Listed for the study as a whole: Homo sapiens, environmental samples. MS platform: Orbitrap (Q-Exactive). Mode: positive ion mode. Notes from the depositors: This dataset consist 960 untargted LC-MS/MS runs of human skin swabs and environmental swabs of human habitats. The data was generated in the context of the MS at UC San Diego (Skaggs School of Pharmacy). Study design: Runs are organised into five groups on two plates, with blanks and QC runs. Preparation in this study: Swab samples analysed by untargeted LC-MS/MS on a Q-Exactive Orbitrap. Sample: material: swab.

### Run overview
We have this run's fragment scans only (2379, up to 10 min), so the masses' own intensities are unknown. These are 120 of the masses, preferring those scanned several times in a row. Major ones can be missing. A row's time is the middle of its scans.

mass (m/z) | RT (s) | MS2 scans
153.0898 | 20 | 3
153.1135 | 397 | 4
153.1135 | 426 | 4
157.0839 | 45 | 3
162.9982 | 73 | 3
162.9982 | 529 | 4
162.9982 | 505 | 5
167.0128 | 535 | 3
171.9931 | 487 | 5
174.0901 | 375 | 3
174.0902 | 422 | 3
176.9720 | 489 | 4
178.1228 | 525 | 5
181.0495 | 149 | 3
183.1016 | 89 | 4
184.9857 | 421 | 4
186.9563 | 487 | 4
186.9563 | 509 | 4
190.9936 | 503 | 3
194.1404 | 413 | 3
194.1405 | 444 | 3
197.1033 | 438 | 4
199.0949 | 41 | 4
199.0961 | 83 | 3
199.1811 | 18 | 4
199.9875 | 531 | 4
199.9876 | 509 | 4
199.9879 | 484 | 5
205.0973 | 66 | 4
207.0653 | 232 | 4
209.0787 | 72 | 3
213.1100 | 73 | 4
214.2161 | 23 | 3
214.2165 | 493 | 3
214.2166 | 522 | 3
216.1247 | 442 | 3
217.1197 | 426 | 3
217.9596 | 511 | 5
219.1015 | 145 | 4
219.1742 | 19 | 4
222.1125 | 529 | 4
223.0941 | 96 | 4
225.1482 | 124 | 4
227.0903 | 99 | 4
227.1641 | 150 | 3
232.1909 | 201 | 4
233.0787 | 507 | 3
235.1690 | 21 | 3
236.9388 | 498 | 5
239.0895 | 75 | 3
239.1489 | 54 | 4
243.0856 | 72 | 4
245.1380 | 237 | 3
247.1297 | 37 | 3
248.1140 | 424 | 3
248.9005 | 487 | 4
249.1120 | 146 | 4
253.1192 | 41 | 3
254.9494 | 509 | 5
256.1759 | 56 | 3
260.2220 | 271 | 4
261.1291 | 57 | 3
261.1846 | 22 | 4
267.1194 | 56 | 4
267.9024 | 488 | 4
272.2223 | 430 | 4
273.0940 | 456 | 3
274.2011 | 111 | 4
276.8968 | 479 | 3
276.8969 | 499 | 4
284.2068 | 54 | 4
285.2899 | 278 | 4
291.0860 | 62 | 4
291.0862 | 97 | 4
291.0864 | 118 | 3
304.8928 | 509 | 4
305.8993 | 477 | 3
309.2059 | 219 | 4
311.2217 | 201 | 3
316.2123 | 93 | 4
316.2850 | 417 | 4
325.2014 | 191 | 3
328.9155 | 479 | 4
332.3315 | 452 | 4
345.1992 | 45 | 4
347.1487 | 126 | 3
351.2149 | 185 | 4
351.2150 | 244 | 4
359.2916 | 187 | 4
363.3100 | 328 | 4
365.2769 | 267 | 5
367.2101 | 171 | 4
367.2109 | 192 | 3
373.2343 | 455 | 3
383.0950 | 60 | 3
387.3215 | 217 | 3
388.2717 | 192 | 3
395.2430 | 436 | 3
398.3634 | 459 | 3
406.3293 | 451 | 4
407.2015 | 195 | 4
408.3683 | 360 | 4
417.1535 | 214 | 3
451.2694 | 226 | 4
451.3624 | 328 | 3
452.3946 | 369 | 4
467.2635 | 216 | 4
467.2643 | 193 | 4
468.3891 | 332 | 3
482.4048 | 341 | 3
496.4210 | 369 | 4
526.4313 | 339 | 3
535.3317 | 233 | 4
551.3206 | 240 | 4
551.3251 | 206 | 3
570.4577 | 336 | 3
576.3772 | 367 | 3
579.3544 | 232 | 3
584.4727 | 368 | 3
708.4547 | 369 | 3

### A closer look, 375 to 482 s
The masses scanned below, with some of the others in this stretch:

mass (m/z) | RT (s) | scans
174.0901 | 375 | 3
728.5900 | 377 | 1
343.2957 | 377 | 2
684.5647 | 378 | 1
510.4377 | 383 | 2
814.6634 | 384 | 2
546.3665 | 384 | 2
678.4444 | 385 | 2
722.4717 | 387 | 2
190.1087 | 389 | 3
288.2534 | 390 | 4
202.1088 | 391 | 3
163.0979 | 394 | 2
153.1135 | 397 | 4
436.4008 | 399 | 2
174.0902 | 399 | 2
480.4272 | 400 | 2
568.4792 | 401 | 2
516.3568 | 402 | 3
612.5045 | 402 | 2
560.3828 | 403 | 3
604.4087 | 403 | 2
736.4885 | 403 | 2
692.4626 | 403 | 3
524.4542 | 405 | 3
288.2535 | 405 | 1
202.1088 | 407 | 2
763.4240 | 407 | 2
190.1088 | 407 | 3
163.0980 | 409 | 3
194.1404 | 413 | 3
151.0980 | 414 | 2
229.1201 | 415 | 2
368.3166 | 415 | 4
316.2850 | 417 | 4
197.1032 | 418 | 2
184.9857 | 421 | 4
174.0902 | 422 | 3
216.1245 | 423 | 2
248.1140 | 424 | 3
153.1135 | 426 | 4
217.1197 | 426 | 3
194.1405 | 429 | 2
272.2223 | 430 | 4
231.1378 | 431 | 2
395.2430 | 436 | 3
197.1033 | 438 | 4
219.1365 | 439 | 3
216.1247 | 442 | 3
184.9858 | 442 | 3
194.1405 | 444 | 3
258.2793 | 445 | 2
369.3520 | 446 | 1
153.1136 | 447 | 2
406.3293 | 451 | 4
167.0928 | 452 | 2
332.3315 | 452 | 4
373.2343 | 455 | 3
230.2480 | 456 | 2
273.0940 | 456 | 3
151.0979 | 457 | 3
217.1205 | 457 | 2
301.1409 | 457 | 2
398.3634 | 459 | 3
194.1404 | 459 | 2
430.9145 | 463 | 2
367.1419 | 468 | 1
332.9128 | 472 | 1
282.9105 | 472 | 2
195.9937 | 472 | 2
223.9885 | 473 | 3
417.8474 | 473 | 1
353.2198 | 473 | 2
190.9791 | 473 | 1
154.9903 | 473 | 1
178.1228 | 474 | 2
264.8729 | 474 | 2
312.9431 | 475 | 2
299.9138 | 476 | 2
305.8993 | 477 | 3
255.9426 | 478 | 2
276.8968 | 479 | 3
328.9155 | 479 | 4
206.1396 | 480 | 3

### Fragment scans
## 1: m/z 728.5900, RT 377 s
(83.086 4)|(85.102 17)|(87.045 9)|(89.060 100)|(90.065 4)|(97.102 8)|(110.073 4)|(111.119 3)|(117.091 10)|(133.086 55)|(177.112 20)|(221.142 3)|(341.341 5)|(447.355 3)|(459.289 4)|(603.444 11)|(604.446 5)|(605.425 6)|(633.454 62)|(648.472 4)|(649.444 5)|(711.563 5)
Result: Likely formula C38H78O11 ([M+NH4]+, ion C38H82NO11+). Likely class: Organooxygen compounds.
Possible structures for C38H78O11 [M+NH4]+ (probability): CCCCCCCCCCCCCCCCCCOCCOCCOCCOCCOCCOCCOCCOCCOCCOCCO (52%) | none of these (48%)
Annotated peaks: 83.086: C6H11+ | 85.102: C6H13+ | 87.045: C4H7O2+ | 97.102: C7H13+ | 117.091: C6H13O2+ | 341.341: C22H45O2+ | 711.563: C38H79O11+ (NH3 lost)

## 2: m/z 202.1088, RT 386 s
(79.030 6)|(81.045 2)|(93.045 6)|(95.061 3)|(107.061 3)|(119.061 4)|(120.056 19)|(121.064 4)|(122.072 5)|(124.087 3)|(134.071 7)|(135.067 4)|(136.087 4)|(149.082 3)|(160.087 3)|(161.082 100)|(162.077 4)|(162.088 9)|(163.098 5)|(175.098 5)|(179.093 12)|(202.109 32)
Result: Composition C10H12N5+; not identified further.
Annotated peaks: 79.030: C4H3N2+ | 93.045: C5H5N2+ | 120.056: C6H6N3+ (C4H6N2 lost) | 122.072: C6H8N3+ (C4H4N2 lost) | 134.071: C7H8N3+ (C3H4N2 lost) | 135.067: C6H7N4+ (C4H5N lost) | 136.087: C7H10N3+ (C3H2N2 lost) | 161.082: C8H9N4+ (C2H3N lost) | 163.098: C8H11N4+ (C2HN lost) | 175.098: C9H11N4+ (HCN lost) | 202.109: C10H12N5+ precursor

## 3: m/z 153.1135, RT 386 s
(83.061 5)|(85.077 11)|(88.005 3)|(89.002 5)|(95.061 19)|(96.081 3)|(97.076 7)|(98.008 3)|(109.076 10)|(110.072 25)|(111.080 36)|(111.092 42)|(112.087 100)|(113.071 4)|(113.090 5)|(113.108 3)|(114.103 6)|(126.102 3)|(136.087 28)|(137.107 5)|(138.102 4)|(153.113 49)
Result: Composition C7H13N4+; not identified further.
Annotated peaks: 83.061: C4H7N2+ (C3H6N2 lost) | 85.077: C4H9N2+ (C3H4N2 lost) | 95.061: C5H7N2+ (C2H6N2 lost) | 97.076: C5H9N2+ (C2H4N2 lost) | 109.076: C6H9N2+ (CH4N2 lost) | 110.072: C5H8N3+ (C2H5N lost) | 111.092: C6H11N2+ (CH2N2 lost) | 112.087: C5H10N3+ (C2H3N lost) | 114.103: C5H12N3+ (C2HN lost) | 136.087: C7H10N3+ (NH3 lost) | 153.113: C7H13N4+ precursor

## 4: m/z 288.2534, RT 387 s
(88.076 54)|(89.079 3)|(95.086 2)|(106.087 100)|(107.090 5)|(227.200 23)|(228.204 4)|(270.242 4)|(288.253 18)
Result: [M+H]+ of C16H33NO3: Lauryl diethanolamide, CCCCCCCCCCCC(=O)N(CCO)CCO, or an isomer much like it. Likely class: Fatty Acyls.
Possible structures for C16H33NO3 [M+H]+ (probability): Lauryl diethanolamide, CCCCCCCCCCCC(=O)N(CCO)CCO (16%) | none of these (84%)
Annotated peaks: 88.076: C4H10NO+ | 106.087: C4H12NO2+ | 227.200: C14H27O2+ (C2H7NO lost) | 288.253: C16H34NO3+ precursor

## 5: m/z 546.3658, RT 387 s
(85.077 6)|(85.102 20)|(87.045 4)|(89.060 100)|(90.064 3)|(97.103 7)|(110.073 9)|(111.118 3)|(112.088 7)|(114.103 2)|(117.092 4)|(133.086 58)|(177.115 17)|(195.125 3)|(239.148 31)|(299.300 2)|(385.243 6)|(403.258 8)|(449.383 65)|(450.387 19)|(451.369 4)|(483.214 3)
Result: Likely formula C25H52O9S ([M+NH4]+, ion C25H56NO9S+). Likely class: Organic sulfuric acids and derivatives.
Possible structures for C25H52O9S [M+NH4]+ (probability): CCCCCCCCCCCCCCCOCCOCCOCCOCCOCCOS(=O)(=O)O (47%) | none of these (53%)
Annotated peaks: 85.102: C6H13+ | 89.060: C4H9O2+ | 133.086: C6H13O3+ | 177.115: C11H15NO+• | 239.148: C10H23O6+ | 385.243: C17H37O9+ | 449.383: C25H53O6+ (H3NO3S lost)

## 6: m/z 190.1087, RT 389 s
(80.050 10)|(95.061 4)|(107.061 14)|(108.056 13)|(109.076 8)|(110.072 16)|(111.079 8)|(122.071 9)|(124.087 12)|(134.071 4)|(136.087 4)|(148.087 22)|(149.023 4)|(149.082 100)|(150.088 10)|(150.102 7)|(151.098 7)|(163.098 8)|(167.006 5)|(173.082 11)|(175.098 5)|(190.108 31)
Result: Composition C9H12N5+; not identified further.
Annotated peaks: 80.050: C5H6N+ | 95.061: C5H7N2+ (C4H5N3 lost) | 107.061: C6H7N2+ (C3H5N3 lost) | 108.056: C5H6N3+ (C4H6N2 lost) | 109.076: C6H9N2+ (C3H3N3 lost) | 110.072: C5H8N3+ (C4H4N2 lost) | 122.071: C6H8N3+ (C3H4N2 lost) | 124.087: C6H10N3+ (C3H2N2 lost) | 134.071: C7H8N3+ (C2H4N2 lost) | 136.087: C7H10N3+ (C2H2N2 lost) | 148.087: C8H10N3+ (CH2N2 lost) | 149.082: C7H9N4+ (C2H3N lost) | 150.102: C8H12N3+ (CN2 lost) | 151.098: C7H11N4+ (C2HN lost) | 163.098: C8H11N4+ (HCN lost) | 173.082: C9H9N4+ (NH3 lost) | 190.108: C9H12N5+ precursor

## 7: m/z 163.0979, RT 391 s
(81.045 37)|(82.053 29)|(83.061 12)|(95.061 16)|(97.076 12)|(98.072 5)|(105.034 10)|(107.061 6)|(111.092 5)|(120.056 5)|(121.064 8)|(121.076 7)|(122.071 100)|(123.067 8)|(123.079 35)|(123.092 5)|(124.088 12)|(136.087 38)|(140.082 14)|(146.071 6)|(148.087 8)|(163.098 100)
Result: Composition C8H11N4+; not identified further.
Annotated peaks: 81.045: C4H5N2+ (C4H6N2 lost) | 83.061: C4H7N2+ (C4H4N2 lost) | 95.061: C5H7N2+ (C3H4N2 lost) | 97.076: C5H9N2+ (C3H2N2 lost) | 98.072: C4H8N3+ (C4H3N lost) | 107.061: C6H7N2+ (C2H4N2 lost) | 120.056: C6H6N3+ (C2H5N lost) | 121.076: C7H9N2+ (CH2N2 lost) | 122.071: C6H8N3+ (C2H3N lost) | 123.067: C5H7N4+ (C3H4 lost) | 123.079: C6H9N3+• | 123.092: C7H11N2+ (CN2 lost) | 124.088: C6H10N3+ (C2HN lost) | 136.087: C7H10N3+ (HCN lost) | 146.071: C8H8N3+ (NH3 lost) | 163.098: C8H11N4+ precursor

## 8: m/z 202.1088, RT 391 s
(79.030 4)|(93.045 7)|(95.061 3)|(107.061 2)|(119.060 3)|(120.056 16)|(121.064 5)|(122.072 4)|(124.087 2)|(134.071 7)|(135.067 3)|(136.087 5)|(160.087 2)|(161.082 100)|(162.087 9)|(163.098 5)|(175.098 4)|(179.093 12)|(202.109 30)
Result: Composition C10H12N5+; not identified further.
Annotated peaks: 93.045: C5H5N2+ | 120.056: C6H6N3+ (C4H6N2 lost) | 122.072: C6H8N3+ (C4H4N2 lost) | 134.071: C7H8N3+ (C3H4N2 lost) | 136.087: C7H10N3+ (C3H2N2 lost) | 161.082: C8H9N4+ (C2H3N lost) | 163.098: C8H11N4+ (C2HN lost) | 202.109: C10H12N5+ precursor

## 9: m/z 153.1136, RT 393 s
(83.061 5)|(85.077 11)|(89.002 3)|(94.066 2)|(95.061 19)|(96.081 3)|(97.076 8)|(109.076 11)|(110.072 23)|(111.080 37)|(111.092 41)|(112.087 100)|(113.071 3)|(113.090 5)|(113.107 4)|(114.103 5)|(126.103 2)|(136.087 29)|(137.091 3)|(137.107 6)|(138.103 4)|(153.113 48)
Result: Composition C7H13N4+; not identified further.
Annotated peaks: 83.061: C4H7N2+ (C3H6N2 lost) | 85.077: C4H9N2+ (C3H4N2 lost) | 95.061: C5H7N2+ (C2H6N2 lost) | 97.076: C5H9N2+ (C2H4N2 lost) | 109.076: C6H9N2+ (CH4N2 lost) | 110.072: C5H8N3+ (C2H5N lost) | 111.092: C6H11N2+ (CH2N2 lost) | 112.087: C5H10N3+ (C2H3N lost) | 114.103: C5H12N3+ (C2HN lost) | 136.087: C7H10N3+ (NH3 lost) | 153.113: C7H13N4+ precursor

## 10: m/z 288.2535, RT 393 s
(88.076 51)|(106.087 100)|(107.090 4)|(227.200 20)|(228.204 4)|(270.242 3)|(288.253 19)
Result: [M+H]+ of C16H33NO3: Lauryl diethanolamide, CCCCCCCCCCCC(=O)N(CCO)CCO, or an isomer much like it. Likely class: Fatty Acyls.
Possible structures for C16H33NO3 [M+H]+ (probability): Lauryl diethanolamide, CCCCCCCCCCCC(=O)N(CCO)CCO (16%) | none of these (84%)
Annotated peaks: 88.076: C4H10NO+ | 106.087: C4H12NO2+ | 227.200: C14H27O2+ (C2H7NO lost) | 288.253: C16H34NO3+ precursor

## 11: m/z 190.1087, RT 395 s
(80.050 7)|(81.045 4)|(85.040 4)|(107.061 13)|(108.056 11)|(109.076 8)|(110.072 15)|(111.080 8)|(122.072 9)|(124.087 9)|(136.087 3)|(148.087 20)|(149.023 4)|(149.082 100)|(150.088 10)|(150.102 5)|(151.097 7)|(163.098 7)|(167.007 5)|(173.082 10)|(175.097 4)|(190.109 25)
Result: Composition C9H12N5+; not identified further.
Annotated peaks: 80.050: C5H6N+ | 107.061: C6H7N2+ (C3H5N3 lost) | 108.056: C5H6N3+ (C4H6N2 lost) | 109.076: C6H9N2+ (C3H3N3 lost) | 110.072: C5H8N3+ (C4H4N2 lost) | 122.072: C6H8N3+ (C3H4N2 lost) | 124.087: C6H10N3+ (C3H2N2 lost) | 148.087: C8H10N3+ (CH2N2 lost) | 149.082: C7H9N4+ (C2H3N lost) | 150.102: C8H12N3+ (CN2 lost) | 151.097: C7H11N4+ (C2HN lost) | 163.098: C8H11N4+ (HCN lost) | 173.082: C9H9N4+ (NH3 lost) | 190.109: C9H12N5+ precursor

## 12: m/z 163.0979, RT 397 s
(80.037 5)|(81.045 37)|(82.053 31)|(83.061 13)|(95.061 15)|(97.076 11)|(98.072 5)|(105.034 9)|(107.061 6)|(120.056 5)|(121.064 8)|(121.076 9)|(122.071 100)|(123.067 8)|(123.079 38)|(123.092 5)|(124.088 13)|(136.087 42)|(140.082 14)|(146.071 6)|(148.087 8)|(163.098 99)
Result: Composition C8H11N4+; not identified further.
Annotated peaks: 81.045: C4H5N2+ (C4H6N2 lost) | 83.061: C4H7N2+ (C4H4N2 lost) | 95.061: C5H7N2+ (C3H4N2 lost) | 97.076: C5H9N2+ (C3H2N2 lost) | 98.072: C4H8N3+ (C4H3N lost) | 107.061: C6H7N2+ (C2H4N2 lost) | 120.056: C6H6N3+ (C2H5N lost) | 121.076: C7H9N2+ (CH2N2 lost) | 122.071: C6H8N3+ (C2H3N lost) | 123.067: C5H7N4+ (C3H4 lost) | 123.079: C6H9N3+• | 123.092: C7H11N2+ (CN2 lost) | 124.088: C6H10N3+ (C2HN lost) | 136.087: C7H10N3+ (HCN lost) | 146.071: C8H8N3+ (NH3 lost) | 163.098: C8H11N4+ precursor

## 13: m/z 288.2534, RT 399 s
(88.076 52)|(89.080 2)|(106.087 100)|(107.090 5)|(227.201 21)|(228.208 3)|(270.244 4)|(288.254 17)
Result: [M+H]+ of C16H33NO3: Lauryl diethanolamide, CCCCCCCCCCCC(=O)N(CCO)CCO, or an isomer much like it. Likely class: Fatty Acyls.
Possible structures for C16H33NO3 [M+H]+ (probability): Lauryl diethanolamide, CCCCCCCCCCCC(=O)N(CCO)CCO (16%) | none of these (84%)
Annotated peaks: 88.076: C4H10NO+ | 106.087: C4H12NO2+ | 227.201: C14H27O2+ (C2H7NO lost) | 288.254: C16H34NO3+ precursor

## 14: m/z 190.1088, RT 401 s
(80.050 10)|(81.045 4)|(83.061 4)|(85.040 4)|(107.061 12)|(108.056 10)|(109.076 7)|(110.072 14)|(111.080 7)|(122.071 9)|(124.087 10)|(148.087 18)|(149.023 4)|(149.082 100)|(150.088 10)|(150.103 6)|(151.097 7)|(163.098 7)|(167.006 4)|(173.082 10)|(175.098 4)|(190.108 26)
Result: Composition C9H12N5+; not identified further.
Annotated peaks: 80.050: C5H6N+ | 81.045: C4H5N2+ | 107.061: C6H7N2+ (C3H5N3 lost) | 108.056: C5H6N3+ (C4H6N2 lost) | 109.076: C6H9N2+ (C3H3N3 lost) | 110.072: C5H8N3+ (C4H4N2 lost) | 122.071: C6H8N3+ (C3H4N2 lost) | 124.087: C6H10N3+ (C3H2N2 lost) | 148.087: C8H10N3+ (CH2N2 lost) | 149.082: C7H9N4+ (C2H3N lost) | 150.103: C8H12N3+ (CN2 lost) | 151.097: C7H11N4+ (C2HN lost) | 163.098: C8H11N4+ (HCN lost) | 173.082: C9H9N4+ (NH3 lost) | 190.108: C9H12N5+ precursor

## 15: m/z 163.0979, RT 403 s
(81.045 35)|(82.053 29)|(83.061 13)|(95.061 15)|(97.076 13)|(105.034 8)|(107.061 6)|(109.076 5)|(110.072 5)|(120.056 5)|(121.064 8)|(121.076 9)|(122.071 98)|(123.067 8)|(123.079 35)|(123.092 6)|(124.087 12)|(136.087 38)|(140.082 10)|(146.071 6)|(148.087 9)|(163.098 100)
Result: Composition C8H11N4+; not identified further.
Annotated peaks: 81.045: C4H5N2+ (C4H6N2 lost) | 83.061: C4H7N2+ (C4H4N2 lost) | 95.061: C5H7N2+ (C3H4N2 lost) | 97.076: C5H9N2+ (C3H2N2 lost) | 107.061: C6H7N2+ (C2H4N2 lost) | 109.076: C6H9N2+ (C2H2N2 lost) | 110.072: C5H8N3+ (C3H3N lost) | 120.056: C6H6N3+ (C2H5N lost) | 121.076: C7H9N2+ (CH2N2 lost) | 122.071: C6H8N3+ (C2H3N lost) | 123.067: C5H7N4+ (C3H4 lost) | 123.079: C6H9N3+• | 123.092: C7H11N2+ (CN2 lost) | 124.087: C6H10N3+ (C2HN lost) | 136.087: C7H10N3+ (HCN lost) | 146.071: C8H8N3+ (NH3 lost) | 163.098: C8H11N4+ precursor

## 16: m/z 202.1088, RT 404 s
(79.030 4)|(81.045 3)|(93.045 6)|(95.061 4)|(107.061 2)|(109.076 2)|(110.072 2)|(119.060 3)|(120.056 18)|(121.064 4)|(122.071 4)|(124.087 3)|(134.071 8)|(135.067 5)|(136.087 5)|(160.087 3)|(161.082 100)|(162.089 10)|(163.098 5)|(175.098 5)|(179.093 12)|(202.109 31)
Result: Composition C10H12N5+; not identified further.
Annotated peaks: 79.030: C4H3N2+ | 93.045: C5H5N2+ | 120.056: C6H6N3+ (C4H6N2 lost) | 122.071: C6H8N3+ (C4H4N2 lost) | 134.071: C7H8N3+ (C3H4N2 lost) | 135.067: C6H7N4+ (C4H5N lost) | 136.087: C7H10N3+ (C3H2N2 lost) | 161.082: C8H9N4+ (C2H3N lost) | 163.098: C8H11N4+ (C2HN lost) | 175.098: C9H11N4+ (HCN lost) | 202.109: C10H12N5+ precursor

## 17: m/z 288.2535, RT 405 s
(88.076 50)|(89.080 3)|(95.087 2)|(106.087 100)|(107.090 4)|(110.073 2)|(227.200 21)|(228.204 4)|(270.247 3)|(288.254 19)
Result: [M+H]+ of C16H33NO3: Lauryl diethanolamide, CCCCCCCCCCCC(=O)N(CCO)CCO, or an isomer much like it. Likely class: Fatty Acyls.
Possible structures for C16H33NO3 [M+H]+ (probability): Lauryl diethanolamide, CCCCCCCCCCCC(=O)N(CCO)CCO (16%) | none of these (84%)
Annotated peaks: 88.076: C4H10NO+ | 106.087: C4H12NO2+ | 227.200: C14H27O2+ (C2H7NO lost) | 288.254: C16H34NO3+ precursor

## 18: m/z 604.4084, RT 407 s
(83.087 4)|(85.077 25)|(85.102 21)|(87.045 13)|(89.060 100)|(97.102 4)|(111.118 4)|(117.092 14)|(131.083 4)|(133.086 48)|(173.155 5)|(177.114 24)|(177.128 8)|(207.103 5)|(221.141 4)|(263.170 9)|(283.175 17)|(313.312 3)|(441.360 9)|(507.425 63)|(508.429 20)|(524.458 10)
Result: Composition C28H62NO10S+; not identified further. Likely class: Organic sulfuric acids and derivatives.
Annotated peaks: 85.102: C6H13+ | 89.060: C4H9O2+ | 133.086: C6H13O3+ | 177.114: C11H15NO+• | 177.128: C12H17O+ | 283.175: C12H27O7+ | 507.425: C28H59O7+ (H3NO3S lost)

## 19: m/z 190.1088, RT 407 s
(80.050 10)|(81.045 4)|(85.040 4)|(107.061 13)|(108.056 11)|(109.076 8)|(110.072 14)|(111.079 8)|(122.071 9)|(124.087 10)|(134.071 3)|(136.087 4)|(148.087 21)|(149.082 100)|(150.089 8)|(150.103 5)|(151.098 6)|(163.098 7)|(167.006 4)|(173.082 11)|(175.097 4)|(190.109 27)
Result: Composition C9H12N5+; not identified further.
Annotated peaks: 80.050: C5H6N+ | 107.061: C6H7N2+ (C3H5N3 lost) | 108.056: C5H6N3+ (C4H6N2 lost) | 109.076: C6H9N2+ (C3H3N3 lost) | 110.072: C5H8N3+ (C4H4N2 lost) | 122.071: C6H8N3+ (C3H4N2 lost) | 124.087: C6H10N3+ (C3H2N2 lost) | 148.087: C8H10N3+ (CH2N2 lost) | 149.082: C7H9N4+ (C2H3N lost) | 150.103: C8H12N3+ (CN2 lost) | 151.098: C7H11N4+ (C2HN lost) | 163.098: C8H11N4+ (HCN lost) | 173.082: C9H9N4+ (NH3 lost) | 190.109: C9H12N5+ precursor

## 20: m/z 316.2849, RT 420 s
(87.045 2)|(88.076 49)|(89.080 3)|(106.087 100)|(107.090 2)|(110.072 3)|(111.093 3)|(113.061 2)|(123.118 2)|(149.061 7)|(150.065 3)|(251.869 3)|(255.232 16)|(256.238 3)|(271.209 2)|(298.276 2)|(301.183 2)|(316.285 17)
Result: Tentative composition C18H38NO3+. This spectrum alone may not be enough to confirm it.
Annotated peaks: 88.076: C4H10NO+ | 106.087: C4H12NO2+ | 255.232: C16H31O2+ (C2H7NO lost) | 316.285: C18H38NO3+ precursor

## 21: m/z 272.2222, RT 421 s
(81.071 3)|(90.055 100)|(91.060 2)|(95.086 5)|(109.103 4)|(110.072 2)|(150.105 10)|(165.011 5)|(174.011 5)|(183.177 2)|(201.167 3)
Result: Likely formula C15H29NO3 ([M+H]+, ion C15H30NO3+). Likely class: Carboxylic acids and derivatives. This scan alone may not settle the call.
Annotated peaks: 90.055: C3H8NO2+ | 95.086: C7H11+

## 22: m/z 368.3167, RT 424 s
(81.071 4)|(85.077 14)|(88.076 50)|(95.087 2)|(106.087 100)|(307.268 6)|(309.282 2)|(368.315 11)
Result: Candidate ion formulas, none certain: C22H42NO3+, score 0.69. The first would be C22H41NO3 as [M+H]+. Under C22H42NO3+: assigned ions: 106.087 C4H12NO2+, 88.076 C4H10NO+.

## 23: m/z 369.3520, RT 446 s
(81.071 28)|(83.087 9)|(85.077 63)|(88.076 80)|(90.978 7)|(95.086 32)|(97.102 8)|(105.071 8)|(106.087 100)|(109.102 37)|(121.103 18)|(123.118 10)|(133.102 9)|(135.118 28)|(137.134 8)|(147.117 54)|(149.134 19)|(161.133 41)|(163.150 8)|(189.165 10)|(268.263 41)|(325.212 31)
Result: Low-mass fragments fit 161.133 C12H17+, 147.117 C11H15+, 109.102 C8H13+, 106.087 C4H12NO2+, 95.086 C7H11+, 88.076 C4H10NO+, 85.077 C4H9N2+.

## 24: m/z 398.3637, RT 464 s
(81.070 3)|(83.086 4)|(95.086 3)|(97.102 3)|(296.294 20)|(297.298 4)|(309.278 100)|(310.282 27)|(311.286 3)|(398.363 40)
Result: Composition C24H48NO3+; not identified further. Likely class: Fatty Acyls.
Possible structures for C24H48NO3 [M]+ (probability): CCCCCCCCC=CCCCCCCCC(=O)OCC[N+](C)(C)CCO (46%) | none of these (54%)
Annotated peaks: 83.086: C6H11+ | 296.294: C19H38NO+ | 309.278: C20H37O2+ (C4H11NO lost) | 398.363: C24H48NO3+ precursor

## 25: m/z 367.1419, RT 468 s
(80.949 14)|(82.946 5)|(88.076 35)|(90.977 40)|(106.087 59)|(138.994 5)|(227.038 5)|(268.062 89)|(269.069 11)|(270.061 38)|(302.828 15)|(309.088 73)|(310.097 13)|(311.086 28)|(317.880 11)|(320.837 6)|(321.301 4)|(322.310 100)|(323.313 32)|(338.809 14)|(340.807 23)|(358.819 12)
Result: Low-mass fragments fit 106.087 C4H12NO2+, 88.076 C4H10NO+.

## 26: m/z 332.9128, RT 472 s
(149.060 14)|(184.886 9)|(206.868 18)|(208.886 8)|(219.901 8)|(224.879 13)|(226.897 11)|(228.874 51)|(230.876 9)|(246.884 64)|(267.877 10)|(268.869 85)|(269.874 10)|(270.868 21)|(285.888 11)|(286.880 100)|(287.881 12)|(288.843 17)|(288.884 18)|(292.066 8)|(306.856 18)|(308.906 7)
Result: Reads as inorganic or metal-containing ion.

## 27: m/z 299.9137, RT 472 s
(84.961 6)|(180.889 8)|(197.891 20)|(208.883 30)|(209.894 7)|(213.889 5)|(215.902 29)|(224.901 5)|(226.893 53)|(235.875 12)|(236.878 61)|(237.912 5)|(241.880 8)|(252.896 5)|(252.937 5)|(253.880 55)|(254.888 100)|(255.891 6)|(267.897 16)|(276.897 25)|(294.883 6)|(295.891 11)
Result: Reads as inorganic or metal-containing ion.

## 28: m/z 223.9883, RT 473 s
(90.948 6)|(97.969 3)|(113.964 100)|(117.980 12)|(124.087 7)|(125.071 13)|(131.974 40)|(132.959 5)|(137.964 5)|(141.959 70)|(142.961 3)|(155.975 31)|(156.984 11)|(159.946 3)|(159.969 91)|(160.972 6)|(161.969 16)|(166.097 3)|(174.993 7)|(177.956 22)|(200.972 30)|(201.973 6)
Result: Reads as inorganic or metal-containing ion.

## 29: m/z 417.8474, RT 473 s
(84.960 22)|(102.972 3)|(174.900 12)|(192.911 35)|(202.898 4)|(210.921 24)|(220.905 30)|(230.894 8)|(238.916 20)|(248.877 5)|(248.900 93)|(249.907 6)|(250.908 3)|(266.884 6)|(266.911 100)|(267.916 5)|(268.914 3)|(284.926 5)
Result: Reads as inorganic or metal-containing ion.

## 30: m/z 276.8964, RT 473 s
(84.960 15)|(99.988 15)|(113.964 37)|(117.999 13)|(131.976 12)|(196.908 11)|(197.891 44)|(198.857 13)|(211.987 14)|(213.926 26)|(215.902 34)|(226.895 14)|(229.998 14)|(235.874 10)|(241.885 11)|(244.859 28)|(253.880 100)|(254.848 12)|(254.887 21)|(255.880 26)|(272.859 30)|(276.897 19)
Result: Reads as inorganic or metal-containing ion.

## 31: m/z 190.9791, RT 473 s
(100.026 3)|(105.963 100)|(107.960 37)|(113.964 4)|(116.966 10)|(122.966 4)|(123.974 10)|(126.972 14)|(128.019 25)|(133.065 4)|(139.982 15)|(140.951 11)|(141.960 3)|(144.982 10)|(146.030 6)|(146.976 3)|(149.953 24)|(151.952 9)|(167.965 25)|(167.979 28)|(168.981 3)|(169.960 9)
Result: Reads as inorganic or metal-containing ion.

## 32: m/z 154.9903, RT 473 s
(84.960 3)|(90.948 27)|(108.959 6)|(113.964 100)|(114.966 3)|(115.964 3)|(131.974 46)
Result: Reads as inorganic or metal-containing ion.

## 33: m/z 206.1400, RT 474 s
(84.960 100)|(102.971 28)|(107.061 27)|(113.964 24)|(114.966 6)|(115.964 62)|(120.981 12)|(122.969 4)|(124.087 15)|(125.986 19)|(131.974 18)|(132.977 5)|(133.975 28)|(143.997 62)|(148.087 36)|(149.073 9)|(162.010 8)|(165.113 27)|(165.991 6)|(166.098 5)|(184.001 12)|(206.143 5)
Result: Composition C10H16N5+; not identified further. This scan alone may not settle the call. Much of the strong signal is not assigned to this ion.

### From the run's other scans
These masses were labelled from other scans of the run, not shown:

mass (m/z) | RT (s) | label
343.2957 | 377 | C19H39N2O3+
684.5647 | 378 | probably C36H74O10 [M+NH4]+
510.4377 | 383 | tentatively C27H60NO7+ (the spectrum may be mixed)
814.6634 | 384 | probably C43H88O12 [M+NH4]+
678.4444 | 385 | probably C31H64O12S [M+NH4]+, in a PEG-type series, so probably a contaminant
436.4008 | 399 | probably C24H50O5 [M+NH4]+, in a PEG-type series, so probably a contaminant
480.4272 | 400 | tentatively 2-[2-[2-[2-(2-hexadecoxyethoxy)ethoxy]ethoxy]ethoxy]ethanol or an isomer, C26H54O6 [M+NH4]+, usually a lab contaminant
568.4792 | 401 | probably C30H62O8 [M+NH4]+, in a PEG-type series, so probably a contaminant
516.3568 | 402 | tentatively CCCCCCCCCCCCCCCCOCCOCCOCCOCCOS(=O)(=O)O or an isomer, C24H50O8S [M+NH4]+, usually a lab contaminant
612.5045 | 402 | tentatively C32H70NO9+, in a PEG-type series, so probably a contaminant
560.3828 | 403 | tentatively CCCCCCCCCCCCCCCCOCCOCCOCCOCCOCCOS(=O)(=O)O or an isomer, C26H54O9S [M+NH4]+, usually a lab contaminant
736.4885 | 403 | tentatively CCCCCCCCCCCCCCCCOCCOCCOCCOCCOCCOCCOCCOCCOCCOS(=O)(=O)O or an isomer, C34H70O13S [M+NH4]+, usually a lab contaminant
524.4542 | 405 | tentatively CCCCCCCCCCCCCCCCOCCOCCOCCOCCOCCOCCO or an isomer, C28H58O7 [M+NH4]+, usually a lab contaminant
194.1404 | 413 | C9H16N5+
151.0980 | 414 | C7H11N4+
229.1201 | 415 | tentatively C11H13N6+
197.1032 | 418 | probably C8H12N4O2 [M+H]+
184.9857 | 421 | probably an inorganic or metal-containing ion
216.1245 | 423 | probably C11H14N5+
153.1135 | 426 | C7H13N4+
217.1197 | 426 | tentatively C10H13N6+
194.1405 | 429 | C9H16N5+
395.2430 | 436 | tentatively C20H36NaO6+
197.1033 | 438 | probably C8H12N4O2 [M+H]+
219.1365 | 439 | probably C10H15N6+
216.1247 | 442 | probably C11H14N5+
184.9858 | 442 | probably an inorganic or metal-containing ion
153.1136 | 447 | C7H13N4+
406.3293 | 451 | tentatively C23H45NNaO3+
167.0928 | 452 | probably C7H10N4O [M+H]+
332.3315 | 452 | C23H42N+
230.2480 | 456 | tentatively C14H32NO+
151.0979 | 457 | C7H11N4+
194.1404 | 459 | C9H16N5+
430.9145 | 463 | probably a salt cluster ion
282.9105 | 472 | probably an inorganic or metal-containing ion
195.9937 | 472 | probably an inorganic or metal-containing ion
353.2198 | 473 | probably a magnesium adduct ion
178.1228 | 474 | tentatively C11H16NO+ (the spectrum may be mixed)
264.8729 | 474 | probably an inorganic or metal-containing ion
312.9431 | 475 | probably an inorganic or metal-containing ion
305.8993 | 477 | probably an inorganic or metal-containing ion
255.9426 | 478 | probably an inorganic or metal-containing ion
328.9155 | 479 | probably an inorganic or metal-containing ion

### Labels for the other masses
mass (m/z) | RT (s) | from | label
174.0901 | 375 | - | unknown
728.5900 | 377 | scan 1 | probably C38H78O11 [M+NH4]+
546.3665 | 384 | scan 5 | probably C25H52O9S [M+NH4]+
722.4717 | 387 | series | likely an ethoxylated polymer, in a series with steps of C2H4O
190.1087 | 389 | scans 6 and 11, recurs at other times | C9H12N5+ (perhaps background, or a peak's tail)
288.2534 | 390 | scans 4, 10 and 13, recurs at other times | Lauryl diethanolamide or an isomer, C16H33NO3 [M+H]+, usually a lab contaminant (perhaps background, or a peak's tail)
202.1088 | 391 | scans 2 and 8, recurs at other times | C10H12N5+ (perhaps background, or a peak's tail)
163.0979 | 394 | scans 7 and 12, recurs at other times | C8H11N4+ (perhaps background, or a peak's tail)
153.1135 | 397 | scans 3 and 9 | C7H13N4+
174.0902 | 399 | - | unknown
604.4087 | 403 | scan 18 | C28H62NO10S+, in a PEG-type series, so probably a contaminant
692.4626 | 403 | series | likely an ethoxylated polymer, in a series with steps of C2H4O
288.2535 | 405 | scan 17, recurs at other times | Lauryl diethanolamide or an isomer, C16H33NO3 [M+H]+, usually a lab contaminant (perhaps background, or a peak's tail)
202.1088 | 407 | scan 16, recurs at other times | C10H12N5+ (perhaps background, or a peak's tail)
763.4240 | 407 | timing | probably [M+2Na-H]+ of the molecule that gives 736.4885 (C34H70O13S), usually a lab contaminant
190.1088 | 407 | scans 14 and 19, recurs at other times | C9H12N5+ (perhaps background, or a peak's tail)
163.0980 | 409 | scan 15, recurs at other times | C8H11N4+ (perhaps background, or a peak's tail)
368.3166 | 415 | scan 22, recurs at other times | unknown (perhaps background, or a peak's tail)
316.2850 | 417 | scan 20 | tentatively C18H38NO3+
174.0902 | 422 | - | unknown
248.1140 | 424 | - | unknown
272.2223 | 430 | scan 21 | probably C15H29NO3 [M+H]+
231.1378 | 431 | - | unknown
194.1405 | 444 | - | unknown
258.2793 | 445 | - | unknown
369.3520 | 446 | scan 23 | unknown
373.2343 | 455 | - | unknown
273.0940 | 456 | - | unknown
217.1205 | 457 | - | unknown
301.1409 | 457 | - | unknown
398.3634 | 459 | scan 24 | C24H48NO3+
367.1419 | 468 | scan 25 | unknown
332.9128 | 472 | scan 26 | probably an inorganic or metal-containing ion
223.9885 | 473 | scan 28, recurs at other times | probably an inorganic or metal-containing ion (perhaps background, or a peak's tail)
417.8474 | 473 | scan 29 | probably an inorganic or metal-containing ion
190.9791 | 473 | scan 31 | probably an inorganic or metal-containing ion
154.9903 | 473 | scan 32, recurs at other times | probably an inorganic or metal-containing ion (perhaps background, or a peak's tail)
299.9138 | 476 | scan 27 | probably an inorganic or metal-containing ion
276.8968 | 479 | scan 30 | probably an inorganic or metal-containing ion
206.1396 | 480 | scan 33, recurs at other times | probably C10H16N5+ (the spectrum may be mixed) (perhaps background, or a peak's tail)

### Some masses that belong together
- At 403 s, 2 masses probably come from one molecule, tentatively CCCCCCCCCCCCCCCCOCCOCCOCCOCCOCCOCCOCCOCCOCCOS(=O)(=O)O or an isomer (C34H70O13S), usually a lab contaminant: 736.4885 [M+NH4]+ and 763.4240 [M+2Na-H]+.